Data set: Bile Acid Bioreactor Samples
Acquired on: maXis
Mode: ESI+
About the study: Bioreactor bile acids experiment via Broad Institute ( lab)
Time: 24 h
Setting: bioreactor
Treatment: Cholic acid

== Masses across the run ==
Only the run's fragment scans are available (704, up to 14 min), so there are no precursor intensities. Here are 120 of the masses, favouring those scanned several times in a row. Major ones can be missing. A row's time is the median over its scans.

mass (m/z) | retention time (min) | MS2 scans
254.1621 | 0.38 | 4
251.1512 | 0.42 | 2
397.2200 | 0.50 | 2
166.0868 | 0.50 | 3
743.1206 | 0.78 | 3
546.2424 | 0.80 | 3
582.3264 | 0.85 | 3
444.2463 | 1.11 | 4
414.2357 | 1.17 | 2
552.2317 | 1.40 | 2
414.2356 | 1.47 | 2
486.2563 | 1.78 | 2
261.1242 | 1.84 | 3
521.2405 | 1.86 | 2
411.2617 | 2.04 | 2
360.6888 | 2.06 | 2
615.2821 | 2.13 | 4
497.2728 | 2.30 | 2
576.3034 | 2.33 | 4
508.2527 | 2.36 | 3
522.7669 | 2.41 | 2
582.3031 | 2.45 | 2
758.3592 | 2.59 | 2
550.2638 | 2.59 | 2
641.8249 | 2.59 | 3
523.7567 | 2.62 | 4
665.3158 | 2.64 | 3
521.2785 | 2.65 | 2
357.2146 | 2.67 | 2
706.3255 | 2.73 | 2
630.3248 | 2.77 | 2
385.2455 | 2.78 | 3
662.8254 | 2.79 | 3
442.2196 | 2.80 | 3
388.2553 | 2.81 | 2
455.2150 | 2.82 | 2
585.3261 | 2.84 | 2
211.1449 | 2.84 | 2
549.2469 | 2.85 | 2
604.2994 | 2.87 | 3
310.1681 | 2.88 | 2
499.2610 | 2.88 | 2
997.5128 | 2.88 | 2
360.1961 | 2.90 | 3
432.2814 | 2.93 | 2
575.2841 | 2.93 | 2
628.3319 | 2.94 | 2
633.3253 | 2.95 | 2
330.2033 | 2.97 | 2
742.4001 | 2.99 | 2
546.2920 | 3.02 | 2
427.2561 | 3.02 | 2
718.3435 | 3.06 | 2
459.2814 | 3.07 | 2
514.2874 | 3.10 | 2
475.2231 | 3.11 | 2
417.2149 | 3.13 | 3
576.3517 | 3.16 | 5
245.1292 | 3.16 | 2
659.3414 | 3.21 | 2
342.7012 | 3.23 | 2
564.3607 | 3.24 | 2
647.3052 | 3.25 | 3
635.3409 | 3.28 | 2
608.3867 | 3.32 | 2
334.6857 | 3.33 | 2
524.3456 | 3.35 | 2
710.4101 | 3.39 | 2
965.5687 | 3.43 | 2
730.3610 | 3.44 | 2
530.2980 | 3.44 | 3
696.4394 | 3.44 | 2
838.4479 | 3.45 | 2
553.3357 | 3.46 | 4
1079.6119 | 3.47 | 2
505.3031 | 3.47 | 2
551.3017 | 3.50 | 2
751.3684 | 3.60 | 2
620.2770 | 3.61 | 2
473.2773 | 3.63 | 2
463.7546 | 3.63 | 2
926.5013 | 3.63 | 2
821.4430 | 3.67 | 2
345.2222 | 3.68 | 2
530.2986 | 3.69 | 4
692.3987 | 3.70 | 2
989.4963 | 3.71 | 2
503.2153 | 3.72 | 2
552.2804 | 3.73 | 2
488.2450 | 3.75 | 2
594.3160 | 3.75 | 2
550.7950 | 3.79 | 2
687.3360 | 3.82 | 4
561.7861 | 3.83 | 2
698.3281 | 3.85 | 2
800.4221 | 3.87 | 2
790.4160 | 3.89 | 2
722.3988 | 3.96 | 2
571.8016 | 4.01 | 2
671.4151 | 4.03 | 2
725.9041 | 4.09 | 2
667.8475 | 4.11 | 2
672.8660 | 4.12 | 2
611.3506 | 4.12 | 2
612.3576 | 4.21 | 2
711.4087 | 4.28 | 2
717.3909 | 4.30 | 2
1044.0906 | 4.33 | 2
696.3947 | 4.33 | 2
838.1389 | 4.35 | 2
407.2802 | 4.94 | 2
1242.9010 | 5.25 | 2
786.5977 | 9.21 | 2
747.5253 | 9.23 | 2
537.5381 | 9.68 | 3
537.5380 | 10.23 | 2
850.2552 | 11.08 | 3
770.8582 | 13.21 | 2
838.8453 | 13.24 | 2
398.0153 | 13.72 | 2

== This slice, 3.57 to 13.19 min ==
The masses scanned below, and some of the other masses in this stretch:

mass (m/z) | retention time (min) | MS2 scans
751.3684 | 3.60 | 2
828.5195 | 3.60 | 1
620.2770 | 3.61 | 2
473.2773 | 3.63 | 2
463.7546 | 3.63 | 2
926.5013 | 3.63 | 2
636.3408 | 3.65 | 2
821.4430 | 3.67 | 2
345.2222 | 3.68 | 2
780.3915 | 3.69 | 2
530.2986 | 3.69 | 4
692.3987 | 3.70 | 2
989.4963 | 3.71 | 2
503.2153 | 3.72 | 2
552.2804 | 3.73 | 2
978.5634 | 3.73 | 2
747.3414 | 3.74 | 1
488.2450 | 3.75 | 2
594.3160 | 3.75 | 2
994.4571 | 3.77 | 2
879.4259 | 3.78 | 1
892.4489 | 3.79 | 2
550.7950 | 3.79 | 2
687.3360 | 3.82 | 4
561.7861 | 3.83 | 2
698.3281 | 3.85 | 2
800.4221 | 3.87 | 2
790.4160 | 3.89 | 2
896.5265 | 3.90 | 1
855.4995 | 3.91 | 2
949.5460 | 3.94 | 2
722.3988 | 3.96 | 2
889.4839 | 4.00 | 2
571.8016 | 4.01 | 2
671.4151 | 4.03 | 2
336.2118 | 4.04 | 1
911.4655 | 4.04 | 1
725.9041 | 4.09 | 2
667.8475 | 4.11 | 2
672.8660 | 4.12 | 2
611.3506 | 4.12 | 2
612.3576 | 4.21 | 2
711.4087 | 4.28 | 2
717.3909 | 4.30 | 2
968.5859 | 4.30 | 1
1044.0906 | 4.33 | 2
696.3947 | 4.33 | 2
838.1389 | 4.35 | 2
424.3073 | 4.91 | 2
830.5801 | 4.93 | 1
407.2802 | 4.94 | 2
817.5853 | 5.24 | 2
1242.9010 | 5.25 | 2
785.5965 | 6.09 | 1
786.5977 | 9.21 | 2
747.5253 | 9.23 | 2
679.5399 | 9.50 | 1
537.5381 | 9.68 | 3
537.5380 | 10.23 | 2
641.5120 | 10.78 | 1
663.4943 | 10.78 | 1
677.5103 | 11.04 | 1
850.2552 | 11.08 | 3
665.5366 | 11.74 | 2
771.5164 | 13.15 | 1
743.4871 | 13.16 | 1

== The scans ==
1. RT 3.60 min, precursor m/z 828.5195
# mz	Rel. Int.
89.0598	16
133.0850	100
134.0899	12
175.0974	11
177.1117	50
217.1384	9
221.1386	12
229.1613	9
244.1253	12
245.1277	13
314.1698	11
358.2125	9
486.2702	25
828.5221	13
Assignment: Likely OCCOCCOCCOCCOCCOCCOCCOCCOCCOCCOCCOCCOCCOCCOCCOCCOCCOCCO (C36H74O19, [M+NH4]+).
Peaks: 89.0598 = C4H9O2+; 133.0850 = C6H13O3+; 175.0974 = C8H15O4+; 177.1117 = C8H17O4+; 221.1386 = C10H21O5+; 244.1253 = C19H16+•; 828.5221 = C36H78NO19+ precursor
Ranked candidates for C36H74O19 [M+NH4]+: OCCOCCOCCOCCOCCOCCOCCOCCOCCOCCOCCOCCOCCOCCOCCOCCOCCOCCO (0.73); other (0.27)

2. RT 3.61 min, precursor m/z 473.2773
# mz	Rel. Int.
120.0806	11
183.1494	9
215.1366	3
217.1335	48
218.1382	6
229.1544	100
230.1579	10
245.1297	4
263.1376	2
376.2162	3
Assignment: The ion is C25H37N4O5+. Class: Polypeptides.
Peaks: 120.0806 = C8H10N+; 183.1494 = C10H19N2O+; 217.1335 = C13H17N2O+; 229.1544 = C11H21N2O3+

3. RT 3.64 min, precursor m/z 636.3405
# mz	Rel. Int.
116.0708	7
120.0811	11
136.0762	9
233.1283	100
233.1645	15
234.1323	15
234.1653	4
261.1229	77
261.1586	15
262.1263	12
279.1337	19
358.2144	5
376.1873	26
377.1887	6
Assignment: C34H46N5O7+; most likely C34H45N5O7 as [M+H]+. No structure assigned.
Peaks: 116.0708 = C5H10NO2+; 120.0811 = C8H10N+; 136.0762 = C8H10NO+; 233.1283 = C13H17N2O2+; 233.1645 = C14H21N2O+; 261.1229 = C14H17N2O3+; 279.1337 = C14H19N2O4+; 376.1873 = C19H26N3O5+
Ranked candidates for C34H45N5O7 [M+H]+: CCC(C)C(NC(=O)C(N)Cc1ccccc1)C(=O)N1CCCC1C(=O)NC(Cc1ccc(O)cc1)C(=O)N1CCCC1C(=O)O (in silico) (0.07); CC(C)CC(NC(=O)C(N)Cc1ccccc1)C(=O)N1CCCC1C(=O)NC(Cc1ccc(O)cc1)C(=O)N1CCCC1C(=O)O (in silico) (0.05); other (0.88)

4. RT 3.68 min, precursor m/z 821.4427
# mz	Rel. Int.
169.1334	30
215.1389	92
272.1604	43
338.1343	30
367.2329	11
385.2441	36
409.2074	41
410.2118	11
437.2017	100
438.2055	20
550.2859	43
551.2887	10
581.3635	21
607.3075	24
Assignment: C38H61N8O12+; most likely C38H60N8O12 as [M+H]+. No structure assigned. Class: Polypeptides.
Peaks: 169.1334 = C9H17N2O+; 215.1389 = C10H19N2O3+; 272.1604 = C12H22N3O4+; 338.1343 = C15H20N3O6+; 607.3075 = C28H43N6O9+
Ranked candidates for C38H60N8O12 [M+H]+: CC(C)CC(NC(=O)C(NC(=O)C1CCCN1C(=O)C(CCC(=O)O)NC(=O)C1CCC(=O)N1)C(C)C)C(=O)NCC(=O)N1CCCC1C(=O)NC(C(=O)O)C(C)C (in silico) (0.20); other (0.80)

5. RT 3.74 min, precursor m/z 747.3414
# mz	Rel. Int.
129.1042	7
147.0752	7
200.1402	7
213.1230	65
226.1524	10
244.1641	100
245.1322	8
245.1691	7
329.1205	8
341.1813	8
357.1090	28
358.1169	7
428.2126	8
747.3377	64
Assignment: Ion C36H44FN10O7+; neutral C36H43FN10O7, RDBE 20; structure open.
Peaks: 213.1230 = C10H17N2O3+; 747.3377 = C36H44FN10O7+ precursor

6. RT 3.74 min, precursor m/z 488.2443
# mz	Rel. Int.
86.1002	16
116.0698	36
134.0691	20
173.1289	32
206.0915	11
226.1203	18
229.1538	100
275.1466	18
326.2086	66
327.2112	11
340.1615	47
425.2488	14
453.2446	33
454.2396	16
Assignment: Low-mass fragments fit 116.0698 C5H10NO2+. No formula scored well. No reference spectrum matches.

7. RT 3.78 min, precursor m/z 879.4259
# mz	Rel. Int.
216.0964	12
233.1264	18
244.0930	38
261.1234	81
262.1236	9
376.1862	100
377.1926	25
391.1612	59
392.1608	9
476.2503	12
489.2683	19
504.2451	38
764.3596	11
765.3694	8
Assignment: C43H59N8O12+; most likely C43H58N8O12 as [M+H]+. No structure assigned.
Peaks: 216.0964 = C6H12N6O3+•; 233.1264 = C9H13N8+; 261.1234 = C14H17N2O3+; 262.1236 = C18H16NO+; 764.3596 = C38H50N7O10+

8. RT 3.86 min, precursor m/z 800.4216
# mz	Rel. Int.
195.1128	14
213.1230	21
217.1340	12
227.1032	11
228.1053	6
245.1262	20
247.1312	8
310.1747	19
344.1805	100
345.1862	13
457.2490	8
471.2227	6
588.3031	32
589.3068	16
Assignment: C39H58N7O11+; most likely C39H57N7O11 as [M+H]+. No structure assigned. Class: Carboxylic acids and derivatives.
Peaks: 195.1128 = C10H15N2O2+; 213.1230 = C10H17N2O3+; 217.1340 = C13H17N2O+; 344.1805 = C15H26N3O6+; 588.3031 = C29H42N5O8+

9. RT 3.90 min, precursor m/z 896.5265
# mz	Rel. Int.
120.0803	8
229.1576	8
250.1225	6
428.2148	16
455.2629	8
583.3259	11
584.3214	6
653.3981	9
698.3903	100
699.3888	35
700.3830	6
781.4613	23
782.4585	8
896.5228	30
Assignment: Ion formula probably C45H70N9O10+.
Peaks: 120.0803 = C8H10N+; 250.1225 = C17H16NO+; 698.3903 = C39H56NO10+; 896.5228 = C45H70N9O10+ precursor

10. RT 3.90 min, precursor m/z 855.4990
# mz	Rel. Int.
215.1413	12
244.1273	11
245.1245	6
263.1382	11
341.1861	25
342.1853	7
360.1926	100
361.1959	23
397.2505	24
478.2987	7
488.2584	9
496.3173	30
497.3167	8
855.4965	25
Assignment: Ion formula probably C43H67N8O10+.
Peaks: 215.1413 = C13H17N3+•; 244.1273 = C8H16N6O3+•; 245.1245 = C9H17N4O4+; 263.1382 = C14H19N2O3+; 341.1861 = C20H25N2O3+; 342.1853 = C24H24NO+; 397.2505 = C13H33N8O6+; 855.4965 = C43H67N8O10+ precursor
Ranked candidates for C43H66N8O10 [M+H]+: CC(C)C(NC(=O)C(NC(=O)C1CCCN1C(=O)C(N)C(C)O)C(C)C)C(=O)NC(C(=O)N1CCCC1C(=O)N1CCCC1C(=O)NC(Cc1ccccc1)C(=O)O)C(C)C (0.19); other (0.81)

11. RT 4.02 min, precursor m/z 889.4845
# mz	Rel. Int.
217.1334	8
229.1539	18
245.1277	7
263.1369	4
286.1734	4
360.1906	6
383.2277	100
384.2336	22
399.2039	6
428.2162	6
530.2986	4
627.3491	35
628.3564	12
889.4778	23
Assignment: [M+H]+ of C46H64N8O10; a weak lead is CCC(C)C(NC(=O)C1CCCN1C(=O)CNC(=O)C1CCCN1C(=O)C(Cc1ccccc1)NC(=O)C1CCCN1C(=O)C(Cc1ccc(O)cc1)NC(=O)C(N)C(C)C)C(=O)O or something close to it. Class: Carboxylic acids and derivatives.
Peaks: 217.1334 = C13H17N2O+; 229.1539 = C11H21N2O3+; 245.1277 = C14H17N2O2+; 263.1369 = C10H15N8O+; 360.1906 = C19H26N3O4+; 889.4778 = C46H65N8O10+ precursor
Ranked candidates for C46H64N8O10 [M+H]+: CCC(C)C(NC(=O)C1CCCN1C(=O)CNC(=O)C1CCCN1C(=O)C(Cc1ccccc1)NC(=O)C1CCCN1C(=O)C(Cc1ccc(O)cc1)NC(=O)C(N)C(C)C)C(=O)O (0.38); other (0.62)

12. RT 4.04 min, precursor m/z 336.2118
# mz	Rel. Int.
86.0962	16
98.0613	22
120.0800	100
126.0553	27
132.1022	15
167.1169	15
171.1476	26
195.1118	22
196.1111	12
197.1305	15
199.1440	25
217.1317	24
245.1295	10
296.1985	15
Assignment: Low-mass fragments fit 132.1022 C6H14NO2+, 126.0553 C6H8NO2+, 120.0800 C8H10N+, 86.0962 C5H12N+. Possible markers: 120.0800 (phenylalanine immonium), 86.0962 (leucine or isoleucine immonium). No formula scored well. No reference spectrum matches.

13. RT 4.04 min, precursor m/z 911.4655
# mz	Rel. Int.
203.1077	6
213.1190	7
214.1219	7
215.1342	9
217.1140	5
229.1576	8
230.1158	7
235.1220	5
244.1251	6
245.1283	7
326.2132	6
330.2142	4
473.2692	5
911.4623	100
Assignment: Elutes with scan 11, and together they fit one molecule, C46H64N8O10, as [M+H]+ there and [M+Na]+ here. That would make the ion C46H64N8NaO10+.
Peaks: 214.1219 = C14H16NO+; 235.1220 = C16H15N2+; 244.1251 = C5H18N5O6+; 245.1283 = C14H17N2O2+; 326.2132 = C10H28N7O5+; 911.4623 = C46H64N8NaO10+ precursor

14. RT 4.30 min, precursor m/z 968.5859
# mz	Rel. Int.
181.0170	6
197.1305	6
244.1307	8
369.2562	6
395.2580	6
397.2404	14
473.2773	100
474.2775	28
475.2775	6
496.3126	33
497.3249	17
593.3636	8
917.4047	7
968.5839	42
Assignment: Ion formula probably C49H78N9O11+.
Peaks: 244.1307 = C11H14N7+; 395.2580 = C26H35O3+; 397.2404 = C14H33N6O7+; 968.5839 = C49H78N9O11+ precursor

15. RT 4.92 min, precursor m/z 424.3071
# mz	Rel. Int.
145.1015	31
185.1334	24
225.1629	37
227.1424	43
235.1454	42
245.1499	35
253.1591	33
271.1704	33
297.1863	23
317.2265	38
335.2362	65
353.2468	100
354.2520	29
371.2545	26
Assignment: [M+NH4]+ of C24H38O5; best candidate, uncertain: 7-Ketodeoxycholic acid, CC(CCC(=O)O)C1CCC2C3C(=O)CC4CC(O)CCC4(C)C3CC(O)C12C.

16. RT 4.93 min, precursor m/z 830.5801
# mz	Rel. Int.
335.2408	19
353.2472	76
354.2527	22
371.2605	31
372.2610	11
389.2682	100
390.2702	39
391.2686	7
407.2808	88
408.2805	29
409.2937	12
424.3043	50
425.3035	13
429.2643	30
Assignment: Elutes with scan 15, and together they fit one molecule, C24H38O5, as [M+NH4]+ there and [2M+NH4]+ here. Without that clue: Likely 3-alpha-7-beta-12-keto, CC(CCC(=O)O)C1CCC2C3C(O)CC4CC(O)CCC4(C)C3CC(=O)C12C (C24H38O5, [2M+NH4]+). Class: Steroids and steroid derivatives. Another ion of the same compound would help confirm this.
Peaks: 353.2472 = C24H33O2+; 371.2605 = C27H33N+•; 389.2682 = C24H37O4+; 391.2686 = C20H39O7+; 407.2808 = C24H39O5+; 408.2805 = C31H36+•; 409.2937 = C24H41O5+; 424.3043 = C24H42NO5+; 425.3035 = C28H41O3+; 429.2643 = C26H37O5+

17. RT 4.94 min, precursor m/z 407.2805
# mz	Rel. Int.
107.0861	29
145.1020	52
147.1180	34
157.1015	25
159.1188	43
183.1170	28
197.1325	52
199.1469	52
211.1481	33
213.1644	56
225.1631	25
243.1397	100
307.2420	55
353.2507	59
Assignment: Appears at about the same time as scan 16, and the two masses fit one molecule, C24H38O5, as [2M+NH4]+ there and [M+H]+ here. Likely 3-alpha-7-beta-12-keto, CC(CCC(=O)O)C1CCC2C3C(O)CC4CC(O)CCC4(C)C3CC(=O)C12C (C24H38O5, [M+H]+).

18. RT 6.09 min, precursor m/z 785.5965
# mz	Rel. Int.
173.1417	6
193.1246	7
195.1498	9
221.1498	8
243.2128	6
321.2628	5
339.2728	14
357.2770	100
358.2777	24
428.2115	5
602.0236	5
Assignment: Ion formula probably C48H81O8+. Another ion of the same compound would help confirm this.

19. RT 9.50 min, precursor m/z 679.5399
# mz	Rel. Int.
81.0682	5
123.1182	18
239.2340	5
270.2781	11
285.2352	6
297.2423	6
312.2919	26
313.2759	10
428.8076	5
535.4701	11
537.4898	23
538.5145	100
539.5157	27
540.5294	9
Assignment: Ion formula probably C36H76N2O7P+.

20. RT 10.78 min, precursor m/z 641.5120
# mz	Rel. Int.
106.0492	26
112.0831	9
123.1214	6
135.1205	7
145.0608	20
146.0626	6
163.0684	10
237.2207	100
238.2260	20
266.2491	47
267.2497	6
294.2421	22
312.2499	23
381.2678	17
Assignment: Ion formula probably C36H69N2O7+. The call may need more than this one scan.
Peaks: 106.0492 = C3H8NO3+; 145.0608 = C5H9N2O3+; 237.2207 = C16H29O+; 294.2421 = C18H32NO2+

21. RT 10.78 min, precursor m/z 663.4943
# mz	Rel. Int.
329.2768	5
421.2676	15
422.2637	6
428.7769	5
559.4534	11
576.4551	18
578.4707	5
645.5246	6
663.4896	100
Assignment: Ion formula probably C36H68N2NaO7+. The call may need more than this one scan.

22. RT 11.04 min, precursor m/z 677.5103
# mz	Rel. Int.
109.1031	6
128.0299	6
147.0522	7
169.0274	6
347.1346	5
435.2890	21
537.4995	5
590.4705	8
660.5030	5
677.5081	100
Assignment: Ion formula probably C37H70N2NaO7+.

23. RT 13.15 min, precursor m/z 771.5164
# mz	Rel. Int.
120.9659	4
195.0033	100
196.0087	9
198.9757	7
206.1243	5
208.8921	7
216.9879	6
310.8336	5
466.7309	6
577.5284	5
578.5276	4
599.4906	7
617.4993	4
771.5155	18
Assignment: C40H77NaO10P+; most likely C40H77O10P as [M+Na]+. No structure assigned. Class: Glycerophospholipids.
Peaks: 195.0033 = C3H9NaO6P+; 198.9757 = C5H5NaO5P+; 216.9879 = C5H7NaO6P+; 771.5155 = C40H77NaO10P+ precursor

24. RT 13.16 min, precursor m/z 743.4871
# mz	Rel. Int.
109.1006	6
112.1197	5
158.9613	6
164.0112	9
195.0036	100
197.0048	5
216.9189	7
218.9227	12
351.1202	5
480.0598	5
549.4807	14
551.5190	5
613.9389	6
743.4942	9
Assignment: C38H73NaO10P+; most likely C38H73O10P as [M+Na]+. No structure assigned.
Peaks: 109.1006 = C8H13+; 195.0036 = C3H9NaO6P+; 197.0048 = C6H6NaO6+

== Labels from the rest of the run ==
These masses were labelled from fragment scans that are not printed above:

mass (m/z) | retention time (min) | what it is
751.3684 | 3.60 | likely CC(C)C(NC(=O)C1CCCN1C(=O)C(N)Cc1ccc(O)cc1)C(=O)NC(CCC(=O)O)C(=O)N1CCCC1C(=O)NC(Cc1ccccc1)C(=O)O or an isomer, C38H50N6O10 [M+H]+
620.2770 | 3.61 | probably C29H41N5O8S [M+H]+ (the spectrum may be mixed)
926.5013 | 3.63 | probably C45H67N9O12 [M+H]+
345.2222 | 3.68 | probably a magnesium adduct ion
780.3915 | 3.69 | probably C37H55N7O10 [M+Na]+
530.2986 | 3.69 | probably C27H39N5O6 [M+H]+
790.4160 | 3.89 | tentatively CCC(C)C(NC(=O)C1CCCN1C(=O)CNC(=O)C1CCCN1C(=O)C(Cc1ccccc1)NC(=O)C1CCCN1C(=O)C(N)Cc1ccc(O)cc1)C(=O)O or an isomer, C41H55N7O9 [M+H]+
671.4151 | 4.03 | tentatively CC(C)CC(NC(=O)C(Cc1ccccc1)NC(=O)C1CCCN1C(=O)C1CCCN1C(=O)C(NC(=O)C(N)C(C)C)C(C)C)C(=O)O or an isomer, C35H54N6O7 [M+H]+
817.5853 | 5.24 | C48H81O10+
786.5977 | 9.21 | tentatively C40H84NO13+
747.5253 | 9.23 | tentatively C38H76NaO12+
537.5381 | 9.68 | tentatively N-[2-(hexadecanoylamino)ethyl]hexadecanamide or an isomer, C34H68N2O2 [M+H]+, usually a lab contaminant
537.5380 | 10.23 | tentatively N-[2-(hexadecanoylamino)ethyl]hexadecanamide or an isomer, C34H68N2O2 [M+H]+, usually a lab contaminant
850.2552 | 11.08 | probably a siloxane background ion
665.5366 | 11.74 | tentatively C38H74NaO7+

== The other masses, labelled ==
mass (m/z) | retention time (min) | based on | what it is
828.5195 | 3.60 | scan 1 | likely OCCOCCOCCOCCOCCOCCOCCOCCOCCOCCOCCOCCOCCOCCOCCOCCOCCOCCO, C36H74O19 [M+NH4]+, usually a lab contaminant
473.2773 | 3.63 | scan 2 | C25H37N4O5+
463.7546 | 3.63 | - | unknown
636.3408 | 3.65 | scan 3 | probably C34H45N5O7 [M+H]+
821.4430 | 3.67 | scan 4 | probably C38H60N8O12 [M+H]+
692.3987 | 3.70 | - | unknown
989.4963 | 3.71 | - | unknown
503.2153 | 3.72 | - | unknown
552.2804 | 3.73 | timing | probably [M+Na]+ of the molecule that gives 530.2986 (C27H39N5O6)
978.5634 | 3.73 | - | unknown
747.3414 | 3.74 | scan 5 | C36H44FN10O7+
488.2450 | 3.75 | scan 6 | unknown
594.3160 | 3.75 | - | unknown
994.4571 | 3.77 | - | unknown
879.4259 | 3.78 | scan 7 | probably C43H58N8O12 [M+H]+
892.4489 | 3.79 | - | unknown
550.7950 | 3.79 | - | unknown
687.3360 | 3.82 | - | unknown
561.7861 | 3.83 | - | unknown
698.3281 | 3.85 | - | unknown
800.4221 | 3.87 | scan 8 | probably C39H57N7O11 [M+H]+
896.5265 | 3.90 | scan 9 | tentatively C45H70N9O10+
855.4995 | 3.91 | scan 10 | tentatively C43H67N8O10+
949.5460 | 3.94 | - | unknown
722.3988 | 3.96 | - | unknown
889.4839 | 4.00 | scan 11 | tentatively CCC(C)C(NC(=O)C1CCCN1C(=O)CNC(=O)C1CCCN1C(=O)C(Cc1ccccc1)NC(=O)C1CCCN1C(=O)C(Cc1ccc(O)cc1)NC(=O)C(N)C(C)C)C(=O)O or an isomer, C46H64N8O10 [M+H]+
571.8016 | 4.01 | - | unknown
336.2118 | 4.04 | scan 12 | unknown
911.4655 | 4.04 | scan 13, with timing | probably [M+Na]+ of the molecule that gives 889.4839 (C46H64N8O10)
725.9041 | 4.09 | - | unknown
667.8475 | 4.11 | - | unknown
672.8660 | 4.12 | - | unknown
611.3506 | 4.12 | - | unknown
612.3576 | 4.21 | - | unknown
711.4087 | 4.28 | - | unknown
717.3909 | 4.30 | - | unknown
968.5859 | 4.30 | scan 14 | tentatively C49H78N9O11+
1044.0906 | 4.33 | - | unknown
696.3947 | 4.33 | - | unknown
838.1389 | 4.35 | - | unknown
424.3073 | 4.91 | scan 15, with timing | tentatively 7-Ketodeoxycholic acid, C24H38O5 [M+NH4]+, though it may just be [M+NH4]+ of the molecule that gives 407.2802 (likely 3-alpha-7-beta-12-keto)
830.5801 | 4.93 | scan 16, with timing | probably [2M+NH4]+ of the molecule that gives 407.2802 (likely 3-alpha-7-beta-12-keto)
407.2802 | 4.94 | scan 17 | likely 3-alpha-7-beta-12-keto, C24H38O5 [M+H]+
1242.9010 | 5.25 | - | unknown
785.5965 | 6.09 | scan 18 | tentatively C48H81O8+
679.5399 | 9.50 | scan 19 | tentatively C36H76N2O7P+
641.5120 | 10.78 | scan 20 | tentatively C36H69N2O7+
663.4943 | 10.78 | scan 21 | tentatively C36H68N2NaO7+
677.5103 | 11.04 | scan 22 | tentatively C37H70N2NaO7+
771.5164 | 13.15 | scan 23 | probably C40H77O10P [M+Na]+
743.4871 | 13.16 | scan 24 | probably C38H73O10P [M+Na]+

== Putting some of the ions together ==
- At 3.69 min, 2 masses probably come from one molecule, C27H39N5O6: 530.2986 [M+H]+ and 552.2804 [M+Na]+.
- At 4.00 min, 2 masses probably come from one molecule, tentatively CCC(C)C(NC(=O)C1CCCN1C(=O)CNC(=O)C1CCCN1C(=O)C(Cc1ccccc1)NC(=O)C1CCCN1C(=O)C(Cc1ccc(O)cc1)NC(=O)C(N)C(C)C)C(=O)O or an isomer (C46H64N8O10): 889.4839 [M+H]+ and 911.4655 [M+Na]+.
- At 4.94 min, 2 masses probably come from one molecule, likely 3-alpha-7-beta-12-keto (C24H38O5): 407.2802 [M+H]+ and 830.5801 [2M+NH4]+.